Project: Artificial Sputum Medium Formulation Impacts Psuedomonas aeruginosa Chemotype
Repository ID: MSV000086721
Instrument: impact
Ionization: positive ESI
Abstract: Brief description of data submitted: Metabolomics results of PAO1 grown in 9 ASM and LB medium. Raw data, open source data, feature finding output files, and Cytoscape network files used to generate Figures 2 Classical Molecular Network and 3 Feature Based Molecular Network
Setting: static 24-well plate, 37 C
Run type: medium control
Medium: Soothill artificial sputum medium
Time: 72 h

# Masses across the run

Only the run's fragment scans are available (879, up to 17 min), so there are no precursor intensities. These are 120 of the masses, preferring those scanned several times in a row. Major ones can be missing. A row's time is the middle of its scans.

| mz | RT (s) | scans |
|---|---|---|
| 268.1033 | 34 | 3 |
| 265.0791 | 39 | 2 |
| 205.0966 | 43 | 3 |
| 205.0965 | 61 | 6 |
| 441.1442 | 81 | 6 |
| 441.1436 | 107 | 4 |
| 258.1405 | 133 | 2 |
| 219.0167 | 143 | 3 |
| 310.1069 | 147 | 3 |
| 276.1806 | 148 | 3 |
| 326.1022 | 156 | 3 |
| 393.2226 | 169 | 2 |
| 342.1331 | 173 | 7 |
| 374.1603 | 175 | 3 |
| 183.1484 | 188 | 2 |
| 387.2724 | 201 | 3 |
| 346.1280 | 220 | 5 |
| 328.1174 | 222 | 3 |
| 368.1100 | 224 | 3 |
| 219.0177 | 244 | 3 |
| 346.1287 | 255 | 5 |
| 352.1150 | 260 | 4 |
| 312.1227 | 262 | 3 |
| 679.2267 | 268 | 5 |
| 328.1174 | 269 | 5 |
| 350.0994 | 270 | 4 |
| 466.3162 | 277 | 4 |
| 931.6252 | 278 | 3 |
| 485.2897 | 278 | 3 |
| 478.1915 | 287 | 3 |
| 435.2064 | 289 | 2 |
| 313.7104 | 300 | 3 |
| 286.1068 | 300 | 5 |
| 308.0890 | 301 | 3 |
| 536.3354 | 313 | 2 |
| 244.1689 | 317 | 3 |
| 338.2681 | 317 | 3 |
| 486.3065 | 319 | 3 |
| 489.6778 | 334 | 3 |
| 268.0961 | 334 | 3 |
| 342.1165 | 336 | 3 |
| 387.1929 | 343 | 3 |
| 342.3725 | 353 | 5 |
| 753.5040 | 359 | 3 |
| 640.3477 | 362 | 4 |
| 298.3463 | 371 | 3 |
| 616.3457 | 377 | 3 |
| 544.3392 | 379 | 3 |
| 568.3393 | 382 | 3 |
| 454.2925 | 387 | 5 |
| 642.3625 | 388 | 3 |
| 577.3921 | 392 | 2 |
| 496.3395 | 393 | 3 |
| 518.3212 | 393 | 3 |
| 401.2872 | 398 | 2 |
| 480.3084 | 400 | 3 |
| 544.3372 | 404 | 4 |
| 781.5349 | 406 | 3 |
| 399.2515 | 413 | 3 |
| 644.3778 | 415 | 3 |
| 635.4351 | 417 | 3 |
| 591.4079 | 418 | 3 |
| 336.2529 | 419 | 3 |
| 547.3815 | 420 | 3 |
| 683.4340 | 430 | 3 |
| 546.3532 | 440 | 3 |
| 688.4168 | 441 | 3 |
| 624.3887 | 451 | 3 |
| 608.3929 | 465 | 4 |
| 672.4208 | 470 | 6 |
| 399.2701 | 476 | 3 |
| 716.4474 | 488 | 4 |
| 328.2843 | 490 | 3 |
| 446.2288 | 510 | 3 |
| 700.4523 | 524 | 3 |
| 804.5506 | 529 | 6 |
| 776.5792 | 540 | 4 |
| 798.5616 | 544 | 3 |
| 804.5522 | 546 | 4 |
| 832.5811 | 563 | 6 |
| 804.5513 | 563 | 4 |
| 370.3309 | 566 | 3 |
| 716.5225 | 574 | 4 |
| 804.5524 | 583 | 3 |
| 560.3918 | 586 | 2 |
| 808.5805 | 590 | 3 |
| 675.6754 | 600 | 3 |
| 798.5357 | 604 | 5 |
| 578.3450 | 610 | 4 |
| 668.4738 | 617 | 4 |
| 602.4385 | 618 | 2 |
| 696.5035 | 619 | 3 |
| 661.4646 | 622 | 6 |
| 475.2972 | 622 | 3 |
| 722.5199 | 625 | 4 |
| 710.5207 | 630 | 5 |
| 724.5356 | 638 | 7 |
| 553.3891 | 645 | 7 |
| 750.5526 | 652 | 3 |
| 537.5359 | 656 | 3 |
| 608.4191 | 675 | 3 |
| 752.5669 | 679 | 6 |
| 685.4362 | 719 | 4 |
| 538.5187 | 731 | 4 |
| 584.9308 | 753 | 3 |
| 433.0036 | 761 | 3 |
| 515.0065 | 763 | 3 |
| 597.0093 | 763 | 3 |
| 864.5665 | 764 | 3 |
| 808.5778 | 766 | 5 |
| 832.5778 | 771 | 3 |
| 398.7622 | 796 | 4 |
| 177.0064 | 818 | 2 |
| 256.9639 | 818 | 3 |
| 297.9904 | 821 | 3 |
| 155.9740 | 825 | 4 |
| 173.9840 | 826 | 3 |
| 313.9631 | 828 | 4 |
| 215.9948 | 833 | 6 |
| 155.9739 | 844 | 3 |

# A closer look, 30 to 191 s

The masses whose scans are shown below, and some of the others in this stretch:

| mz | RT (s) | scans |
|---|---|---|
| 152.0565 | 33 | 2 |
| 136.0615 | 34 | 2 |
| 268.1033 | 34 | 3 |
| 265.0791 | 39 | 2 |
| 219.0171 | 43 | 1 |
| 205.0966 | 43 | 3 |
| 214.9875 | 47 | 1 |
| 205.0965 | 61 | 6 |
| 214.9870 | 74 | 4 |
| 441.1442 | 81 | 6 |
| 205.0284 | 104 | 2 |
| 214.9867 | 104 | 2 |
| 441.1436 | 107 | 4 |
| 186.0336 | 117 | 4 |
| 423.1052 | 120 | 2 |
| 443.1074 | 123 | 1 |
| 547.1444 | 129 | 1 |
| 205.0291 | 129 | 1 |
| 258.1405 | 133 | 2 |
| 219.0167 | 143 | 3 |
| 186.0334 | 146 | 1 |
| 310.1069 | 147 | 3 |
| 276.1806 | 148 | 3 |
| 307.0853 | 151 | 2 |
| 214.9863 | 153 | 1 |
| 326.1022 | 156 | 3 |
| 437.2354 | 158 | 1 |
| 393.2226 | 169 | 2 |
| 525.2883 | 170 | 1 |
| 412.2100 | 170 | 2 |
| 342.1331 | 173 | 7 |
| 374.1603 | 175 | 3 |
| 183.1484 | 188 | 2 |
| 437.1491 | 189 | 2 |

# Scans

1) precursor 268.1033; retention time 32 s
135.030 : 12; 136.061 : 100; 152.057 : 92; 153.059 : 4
[M+H]+ of C10H13N5O4; probably Adenosine, Nc1ncnc2c1ncn2C1OC(CO)C(O)C1O or a near isomer. Estimated probability 0.83.
Candidates for C10H13N5O4 [M+H]+, with the chance of each:
  Adenosine, Nc1ncnc2c1ncn2C1OC(CO)C(O)C1O, p=0.41
  not listed, p=0.59
Peak formulas, by exact mass:
  135.030 C5H3N4O+
  136.061 C5H6N5+
  152.057 C5H6N5O+

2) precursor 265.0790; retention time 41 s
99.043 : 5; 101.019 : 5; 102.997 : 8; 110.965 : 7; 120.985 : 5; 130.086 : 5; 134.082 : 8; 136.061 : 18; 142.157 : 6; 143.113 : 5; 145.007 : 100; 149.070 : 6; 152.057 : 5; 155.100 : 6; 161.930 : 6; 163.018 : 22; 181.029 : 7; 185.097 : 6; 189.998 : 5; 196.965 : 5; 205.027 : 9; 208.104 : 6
The ion is C10H14N2NaO5+. This ion alone may not settle the call. Some main peaks are unassigned, so the spectrum may be mixed.

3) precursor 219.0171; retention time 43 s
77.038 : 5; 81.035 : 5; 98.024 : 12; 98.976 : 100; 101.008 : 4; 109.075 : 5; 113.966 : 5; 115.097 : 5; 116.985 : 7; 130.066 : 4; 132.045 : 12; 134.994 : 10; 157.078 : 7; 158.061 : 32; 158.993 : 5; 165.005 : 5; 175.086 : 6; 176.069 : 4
Likely inorganic or metal-containing ion. A better scan would help confirm this. Estimated probability 0.78.

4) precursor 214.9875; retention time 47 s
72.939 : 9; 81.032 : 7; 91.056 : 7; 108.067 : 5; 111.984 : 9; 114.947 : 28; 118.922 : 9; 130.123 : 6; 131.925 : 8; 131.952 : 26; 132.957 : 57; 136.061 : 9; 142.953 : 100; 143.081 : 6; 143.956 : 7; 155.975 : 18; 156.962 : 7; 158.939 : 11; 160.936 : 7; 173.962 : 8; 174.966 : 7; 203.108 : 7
Likely inorganic or metal-containing ion. Estimated probability 0.80.

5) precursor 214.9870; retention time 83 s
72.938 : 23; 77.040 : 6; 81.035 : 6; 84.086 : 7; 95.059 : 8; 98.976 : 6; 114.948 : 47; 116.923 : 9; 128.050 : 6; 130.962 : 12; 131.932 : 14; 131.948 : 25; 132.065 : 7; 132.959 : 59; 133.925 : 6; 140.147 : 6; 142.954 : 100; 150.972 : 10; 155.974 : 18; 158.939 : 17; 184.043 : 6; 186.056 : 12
Likely inorganic or metal-containing ion. Estimated probability 0.80.

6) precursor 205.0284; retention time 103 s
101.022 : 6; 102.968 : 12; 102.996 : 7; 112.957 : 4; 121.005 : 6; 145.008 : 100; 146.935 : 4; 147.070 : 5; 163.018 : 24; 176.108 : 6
Tentative composition C14H5O2+. May be an in-source fragment.

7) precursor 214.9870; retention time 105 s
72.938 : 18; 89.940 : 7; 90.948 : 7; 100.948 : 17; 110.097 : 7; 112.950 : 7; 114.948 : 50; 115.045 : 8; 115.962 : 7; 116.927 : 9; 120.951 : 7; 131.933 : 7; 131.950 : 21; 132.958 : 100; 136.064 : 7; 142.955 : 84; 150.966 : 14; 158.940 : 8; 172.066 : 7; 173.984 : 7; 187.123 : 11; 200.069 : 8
Likely inorganic or metal-containing ion. Estimated probability 0.80.

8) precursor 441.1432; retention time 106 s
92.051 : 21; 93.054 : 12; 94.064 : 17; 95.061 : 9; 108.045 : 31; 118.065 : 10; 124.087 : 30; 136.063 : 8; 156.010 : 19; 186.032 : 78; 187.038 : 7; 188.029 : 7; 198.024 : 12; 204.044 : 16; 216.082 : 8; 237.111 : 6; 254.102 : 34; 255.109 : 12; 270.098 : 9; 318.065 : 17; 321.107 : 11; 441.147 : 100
Small ions: 124.087 C6H10N3+, 118.065 C8H8N+, 108.045 C6H6NO+, 95.061 C5H7N2+, 93.054 C3H9O3+.

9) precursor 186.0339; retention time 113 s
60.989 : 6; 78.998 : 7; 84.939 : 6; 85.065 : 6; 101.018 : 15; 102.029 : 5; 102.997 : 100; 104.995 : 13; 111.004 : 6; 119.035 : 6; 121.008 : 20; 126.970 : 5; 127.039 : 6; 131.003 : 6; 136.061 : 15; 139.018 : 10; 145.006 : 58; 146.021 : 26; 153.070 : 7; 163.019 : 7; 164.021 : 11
Small ions: 127.039 C6H7O3+.

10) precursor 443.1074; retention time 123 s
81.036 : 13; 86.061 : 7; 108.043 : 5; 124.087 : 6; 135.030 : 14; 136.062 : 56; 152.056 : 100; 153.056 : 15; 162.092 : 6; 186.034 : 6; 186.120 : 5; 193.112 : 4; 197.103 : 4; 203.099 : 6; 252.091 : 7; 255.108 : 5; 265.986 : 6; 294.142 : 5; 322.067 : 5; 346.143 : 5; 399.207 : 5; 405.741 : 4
Small ions: 136.062 C5H6N5+, 135.030 C5H3N4O+, 124.087 C6H10N3+. Formula candidates: C15H20N6O8P+, score 0.17.

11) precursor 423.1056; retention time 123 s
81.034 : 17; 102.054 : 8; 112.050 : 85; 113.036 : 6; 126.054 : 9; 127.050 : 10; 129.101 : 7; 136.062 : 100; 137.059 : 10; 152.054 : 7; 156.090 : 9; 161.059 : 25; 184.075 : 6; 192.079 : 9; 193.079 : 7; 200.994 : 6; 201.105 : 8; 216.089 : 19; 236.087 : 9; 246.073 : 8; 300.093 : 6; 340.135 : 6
Small ions: 136.062 C5H6N5+, 127.050 C5H7N2O2+, 112.050 C4H6N3O+, 102.054 C4H8NO2+.

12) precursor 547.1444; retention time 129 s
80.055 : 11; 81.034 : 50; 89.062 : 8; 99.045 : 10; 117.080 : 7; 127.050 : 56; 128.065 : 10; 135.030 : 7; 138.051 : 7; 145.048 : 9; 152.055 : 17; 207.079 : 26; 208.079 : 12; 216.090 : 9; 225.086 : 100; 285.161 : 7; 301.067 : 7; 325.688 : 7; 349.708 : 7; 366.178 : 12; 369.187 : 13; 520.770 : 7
C20H28N4O12P+; most likely C20H27N4O12P as [M+H]+. No structure assigned. Estimated probability 0.84. Likely class: Pyrimidine nucleotides.
Candidates for C20H27N4O12P [M+H]+, with the chance of each:
  Cc1cn(C2CC(O)C(COP(=O)(O)OC3CC(n4cc(C)c(=O)[nH]c4=O)OC3CO)O2)c(=O)[nH]c1=O, p=0.45
  Cc1cn(C2CC(OP(=O)(O)OC3CC(n4cc(C)c(=O)[nH]c4=O)OC3CO)C(CO)O2)c(=O)[nH]c1=O, p=0.21
  not listed, p=0.34
Peak formulas, by exact mass:
  81.034 C5H5O+
  99.045 C5H7O2+
  127.050 C5H7N2O2+
  135.030 C5H3N4O+
  152.055 C4H10NO5+
  225.086 C10H13N2O4+
  366.178 C18H26N2O6+•

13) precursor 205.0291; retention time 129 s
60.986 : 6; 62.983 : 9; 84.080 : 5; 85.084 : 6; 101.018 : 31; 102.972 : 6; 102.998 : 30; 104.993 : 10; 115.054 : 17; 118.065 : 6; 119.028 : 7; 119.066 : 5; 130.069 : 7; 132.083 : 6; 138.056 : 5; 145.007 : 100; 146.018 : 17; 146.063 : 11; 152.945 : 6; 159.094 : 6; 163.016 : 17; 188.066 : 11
Mass differences fit C2H4O2 to 145.007.

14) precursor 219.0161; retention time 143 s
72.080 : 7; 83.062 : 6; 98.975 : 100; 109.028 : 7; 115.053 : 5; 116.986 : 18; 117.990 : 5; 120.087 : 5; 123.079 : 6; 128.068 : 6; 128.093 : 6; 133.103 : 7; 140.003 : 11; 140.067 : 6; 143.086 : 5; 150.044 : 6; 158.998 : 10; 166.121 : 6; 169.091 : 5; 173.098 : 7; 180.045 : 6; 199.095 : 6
No confident match or formula.

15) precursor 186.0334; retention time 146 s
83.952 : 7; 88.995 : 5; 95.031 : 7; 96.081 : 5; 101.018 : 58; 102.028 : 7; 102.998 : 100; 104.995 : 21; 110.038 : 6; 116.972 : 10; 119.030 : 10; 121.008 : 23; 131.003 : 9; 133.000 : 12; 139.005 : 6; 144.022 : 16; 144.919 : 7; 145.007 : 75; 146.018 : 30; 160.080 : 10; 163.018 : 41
Mass differences fit C2H2O to 144.022.

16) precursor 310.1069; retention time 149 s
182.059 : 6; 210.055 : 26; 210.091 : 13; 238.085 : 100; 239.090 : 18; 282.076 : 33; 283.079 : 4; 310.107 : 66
Tentative composition C18H16NO4+. Estimated probability 0.58.
Peak formulas, by exact mass:
  182.059 C12H8NO+
  210.055 C13H8NO2+
  210.091 C14H12NO+
  238.085 C15H12NO2+ (loss of C3H4O2)
  282.076 C16H12NO4+ (loss of C2H4)
  310.107 C18H16NO4+ precursor

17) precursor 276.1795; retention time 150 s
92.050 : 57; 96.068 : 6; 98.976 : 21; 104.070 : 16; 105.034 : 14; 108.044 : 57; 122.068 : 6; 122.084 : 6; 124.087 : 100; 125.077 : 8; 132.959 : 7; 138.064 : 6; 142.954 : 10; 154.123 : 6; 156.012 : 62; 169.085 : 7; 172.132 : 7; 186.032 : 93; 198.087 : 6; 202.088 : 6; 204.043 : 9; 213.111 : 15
Small ions: 154.123 C9H16NO+, 92.050 C6H6N+.

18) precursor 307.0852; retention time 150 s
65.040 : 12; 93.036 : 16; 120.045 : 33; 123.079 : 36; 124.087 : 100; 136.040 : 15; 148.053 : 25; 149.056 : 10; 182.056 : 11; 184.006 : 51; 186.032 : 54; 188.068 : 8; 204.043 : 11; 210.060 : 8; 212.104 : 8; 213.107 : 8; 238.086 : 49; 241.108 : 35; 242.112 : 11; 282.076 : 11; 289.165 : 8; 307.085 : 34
Tentatively Cc1cc(C)nc(NS(=O)(=O)c2ccc(NC=O)cc2)n1 (C13H14N4O3S, [M+H]+). Estimated probability 0.53. Likely class: Benzene and substituted derivatives.
Candidates for C13H14N4O3S [M+H]+, with the chance of each:
  Cc1cc(C)nc(NS(=O)(=O)c2ccc(NC=O)cc2)n1, p=0.53
  formylsulfamethin, Cc1cc(NS(=O)(=O)c2ccc(NC=O)cc2)nc(C)n1, p=0.03
  not listed, p=0.44
Peak formulas, by exact mass:
  93.036 C3H9OS+
  123.079 C6H9N3+•
  124.087 C6H10N3+
  136.040 C7H6NO2+
  148.053 C4H10N3OS+
  182.056 C7H8N3O3+
  184.006 C7H6NO3S+
  186.032 C6H8N3O2S+
  241.108 C13H13N4O+ (loss of H2O2S)
  307.085 C13H15N4O3S+ precursor

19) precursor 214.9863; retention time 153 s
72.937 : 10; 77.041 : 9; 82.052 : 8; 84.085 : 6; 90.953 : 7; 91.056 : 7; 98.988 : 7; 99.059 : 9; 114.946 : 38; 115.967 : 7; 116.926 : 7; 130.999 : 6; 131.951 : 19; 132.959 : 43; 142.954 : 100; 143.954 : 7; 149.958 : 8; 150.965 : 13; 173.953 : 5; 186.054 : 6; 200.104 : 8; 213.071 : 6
Likely inorganic or metal-containing ion. Estimated probability 0.80.

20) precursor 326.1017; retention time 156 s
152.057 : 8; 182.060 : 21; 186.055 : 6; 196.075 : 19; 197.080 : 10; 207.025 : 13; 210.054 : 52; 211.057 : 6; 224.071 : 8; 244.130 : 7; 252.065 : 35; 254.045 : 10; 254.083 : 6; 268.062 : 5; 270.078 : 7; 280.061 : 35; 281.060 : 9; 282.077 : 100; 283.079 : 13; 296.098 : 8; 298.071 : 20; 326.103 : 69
C18H16NO5+; most likely C18H15NO5 as [M+H]+. No structure assigned. Estimated probability 0.73.
Peak formulas, by exact mass:
  182.060 C12H8NO+
  186.055 C11H8NO2+
  196.075 C13H10NO+
  210.054 C13H8NO2+
  224.071 C14H10NO2+
  252.065 C15H10NO3+ (loss of C3H6O2)
  254.045 C14H8NO4+ (loss of C4H8O)
  280.061 C16H10NO4+ (loss of C2H6O)
  282.077 C16H12NO4+ (loss of C2H4O)
  298.071 C16H12NO5+ (loss of C2H4)
  326.103 C18H16NO5+ precursor

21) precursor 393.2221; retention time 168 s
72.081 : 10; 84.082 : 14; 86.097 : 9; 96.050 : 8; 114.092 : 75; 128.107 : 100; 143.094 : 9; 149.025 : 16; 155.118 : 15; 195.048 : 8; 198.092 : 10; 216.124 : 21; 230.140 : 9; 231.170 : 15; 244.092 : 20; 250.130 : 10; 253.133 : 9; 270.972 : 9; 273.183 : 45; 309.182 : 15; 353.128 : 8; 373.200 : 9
C17H33N2O8+; most likely C17H32N2O8 as [M+H]+. No structure assigned. A better scan would help confirm this. Estimated probability 0.79.
Peak formulas, by exact mass:
  72.081 C4H10N+
  86.097 C5H12N+
  114.092 C6H12NO+
  128.107 C7H14NO+
  155.118 C8H15N2O+
  198.092 C13H12NO+
  216.124 C10H18NO4+
  231.170 C11H23N2O3+
  309.182 C16H25N2O4+

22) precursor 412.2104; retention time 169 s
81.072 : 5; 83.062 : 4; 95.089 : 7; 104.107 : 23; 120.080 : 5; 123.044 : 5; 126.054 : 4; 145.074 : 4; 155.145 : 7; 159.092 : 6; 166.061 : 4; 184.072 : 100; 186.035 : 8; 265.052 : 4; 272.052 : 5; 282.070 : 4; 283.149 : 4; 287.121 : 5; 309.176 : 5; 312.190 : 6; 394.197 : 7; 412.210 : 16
C17H35NO8P+; most likely C17H34NO8P as [M+H]+. No structure assigned. A better scan would help confirm this. Estimated probability 0.71.
Candidates for C17H34NO8P [M+H]+, with the chance of each:
  CCCCCC(=O)OCC(COP(=O)([O-])OCC[N+](C)(C)C)OC(=O)CC, p=0.05
  CCCCCCC(=O)OCC(COP(=O)([O-])OCC[N+](C)(C)C)OC(C)=O (in silico), p=0.03
  not listed, p=0.92
Peak formulas, by exact mass:
  104.107 C5H14NO+
  123.044 C7H7O2+
  272.052 C7H15NO8P+
  412.210 C17H35NO8P+ precursor

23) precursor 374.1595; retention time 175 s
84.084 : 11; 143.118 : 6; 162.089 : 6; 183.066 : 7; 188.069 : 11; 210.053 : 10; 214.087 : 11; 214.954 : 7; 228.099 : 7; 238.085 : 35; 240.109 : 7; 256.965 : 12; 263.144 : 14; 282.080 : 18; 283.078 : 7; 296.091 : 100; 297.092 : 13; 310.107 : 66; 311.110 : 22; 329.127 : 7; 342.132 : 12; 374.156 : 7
C20H24NO6+; most likely C20H23NO6 as [M+H]+. No structure assigned. Estimated probability 0.72.
Candidates for C20H23NO6 [M+H]+, with the chance of each:
  COCOc1c(OC)ccc2[nH]c(-c3cc(OC)c(OC)c(OC)c3)cc12, p=0.15
  COCOc1c(OC)ccc2cc(-c3cc(OC)c(OC)c(OC)c3)[nH]c12, p=0.10
  COC(=O)C1=C(C)N(C)C(C)=C(C(=O)OC)C1c1ccc(C(=O)OC)cc1, p=0.07
  not listed, p=0.68
Peak formulas, by exact mass:
  214.087 C13H12NO2+
  263.144 C19H19O+
  296.091 C17H14NO4+
  310.107 C18H16NO4+
  342.132 C19H20NO5+ (loss of CH4O)
  374.156 C20H24NO6+ precursor

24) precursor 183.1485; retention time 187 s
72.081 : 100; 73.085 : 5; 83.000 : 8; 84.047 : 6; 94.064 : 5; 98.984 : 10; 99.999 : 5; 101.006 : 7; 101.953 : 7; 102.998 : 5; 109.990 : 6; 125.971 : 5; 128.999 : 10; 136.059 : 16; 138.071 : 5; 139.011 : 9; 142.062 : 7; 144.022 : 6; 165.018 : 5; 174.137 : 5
C10H19N2O+; most likely C10H18N2O as [M+H]+. No structure assigned. A better scan would help confirm this. Estimated probability 0.76.
Peak formulas, by exact mass:
  72.081 C4H10N+

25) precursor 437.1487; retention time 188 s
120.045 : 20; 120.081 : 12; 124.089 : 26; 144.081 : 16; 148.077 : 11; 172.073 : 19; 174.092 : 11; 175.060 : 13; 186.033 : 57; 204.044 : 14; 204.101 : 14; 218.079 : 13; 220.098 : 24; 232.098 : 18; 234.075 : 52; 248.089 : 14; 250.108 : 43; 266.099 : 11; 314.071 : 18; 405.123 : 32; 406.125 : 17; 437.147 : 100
C19H25N4O6S+; most likely C19H24N4O6S as [M+H]+. No structure assigned. Estimated probability 0.93.
Peak formulas, by exact mass:
  120.081 C8H10N+
  144.081 C10H10N+
  174.092 C11H12NO+
  175.060 C7H11O5+
  204.101 C10H12N4O+•
  218.079 C10H10N4O2+•
  232.098 C13H14NO3+
  234.075 C12H12NO4+
  250.108 C13H16NO4+
  266.099 C17H16NS+
  314.071 C16H14N2O3S+•
  405.123 C18H21N4O5S+ (loss of CH4O)
  437.147 C19H25N4O6S+ precursor

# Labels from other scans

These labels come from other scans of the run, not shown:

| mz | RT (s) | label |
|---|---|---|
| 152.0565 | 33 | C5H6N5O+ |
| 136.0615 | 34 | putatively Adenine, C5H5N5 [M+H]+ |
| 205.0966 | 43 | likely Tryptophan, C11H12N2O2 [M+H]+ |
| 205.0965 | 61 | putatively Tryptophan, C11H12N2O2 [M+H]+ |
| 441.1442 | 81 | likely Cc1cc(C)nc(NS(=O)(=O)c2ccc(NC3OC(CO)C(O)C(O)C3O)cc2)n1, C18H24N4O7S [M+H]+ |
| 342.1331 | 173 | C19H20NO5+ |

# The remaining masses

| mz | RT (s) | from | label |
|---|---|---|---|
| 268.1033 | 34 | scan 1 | likely Adenosine or an isomer, C10H13N5O4 [M+H]+ |
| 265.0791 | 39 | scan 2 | probably C10H14N2NaO5+ (the spectrum may be mixed) |
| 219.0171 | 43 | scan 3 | probably an inorganic or metal-containing ion |
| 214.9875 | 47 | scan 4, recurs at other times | probably an inorganic or metal-containing ion (perhaps background, or a peak's tail) |
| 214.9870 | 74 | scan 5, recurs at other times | probably an inorganic or metal-containing ion (perhaps background, or a peak's tail) |
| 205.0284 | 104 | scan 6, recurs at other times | tentatively C14H5O2+ (perhaps background, or a peak's tail) |
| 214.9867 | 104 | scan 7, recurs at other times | probably an inorganic or metal-containing ion (perhaps background, or a peak's tail) |
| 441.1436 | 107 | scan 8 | unlabelled |
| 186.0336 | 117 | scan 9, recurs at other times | unlabelled (perhaps background, or a peak's tail) |
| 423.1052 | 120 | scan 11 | unlabelled |
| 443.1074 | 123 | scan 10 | unlabelled |
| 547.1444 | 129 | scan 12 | probably C20H27N4O12P [M+H]+ |
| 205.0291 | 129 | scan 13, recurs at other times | unlabelled (perhaps background, or a peak's tail) |
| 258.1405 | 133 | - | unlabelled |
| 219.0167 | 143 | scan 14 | unlabelled |
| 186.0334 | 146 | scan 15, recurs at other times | unlabelled (perhaps background, or a peak's tail) |
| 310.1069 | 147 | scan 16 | tentatively C18H16NO4+ |
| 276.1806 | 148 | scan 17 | unlabelled |
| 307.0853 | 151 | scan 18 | tentatively Cc1cc(C)nc(NS(=O)(=O)c2ccc(NC=O)cc2)n1, C13H14N4O3S [M+H]+ |
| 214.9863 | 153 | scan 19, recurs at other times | probably an inorganic or metal-containing ion (perhaps background, or a peak's tail) |
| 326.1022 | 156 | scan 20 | probably C18H15NO5 [M+H]+ |
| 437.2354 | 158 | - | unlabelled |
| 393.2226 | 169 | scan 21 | probably C17H32N2O8 [M+H]+ |
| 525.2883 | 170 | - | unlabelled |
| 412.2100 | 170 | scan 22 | probably C17H34NO8P [M+H]+ |
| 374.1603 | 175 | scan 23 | probably C20H23NO6 [M+H]+ |
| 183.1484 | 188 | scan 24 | probably C10H18N2O [M+H]+ |
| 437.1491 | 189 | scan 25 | probably C19H24N4O6S [M+H]+ |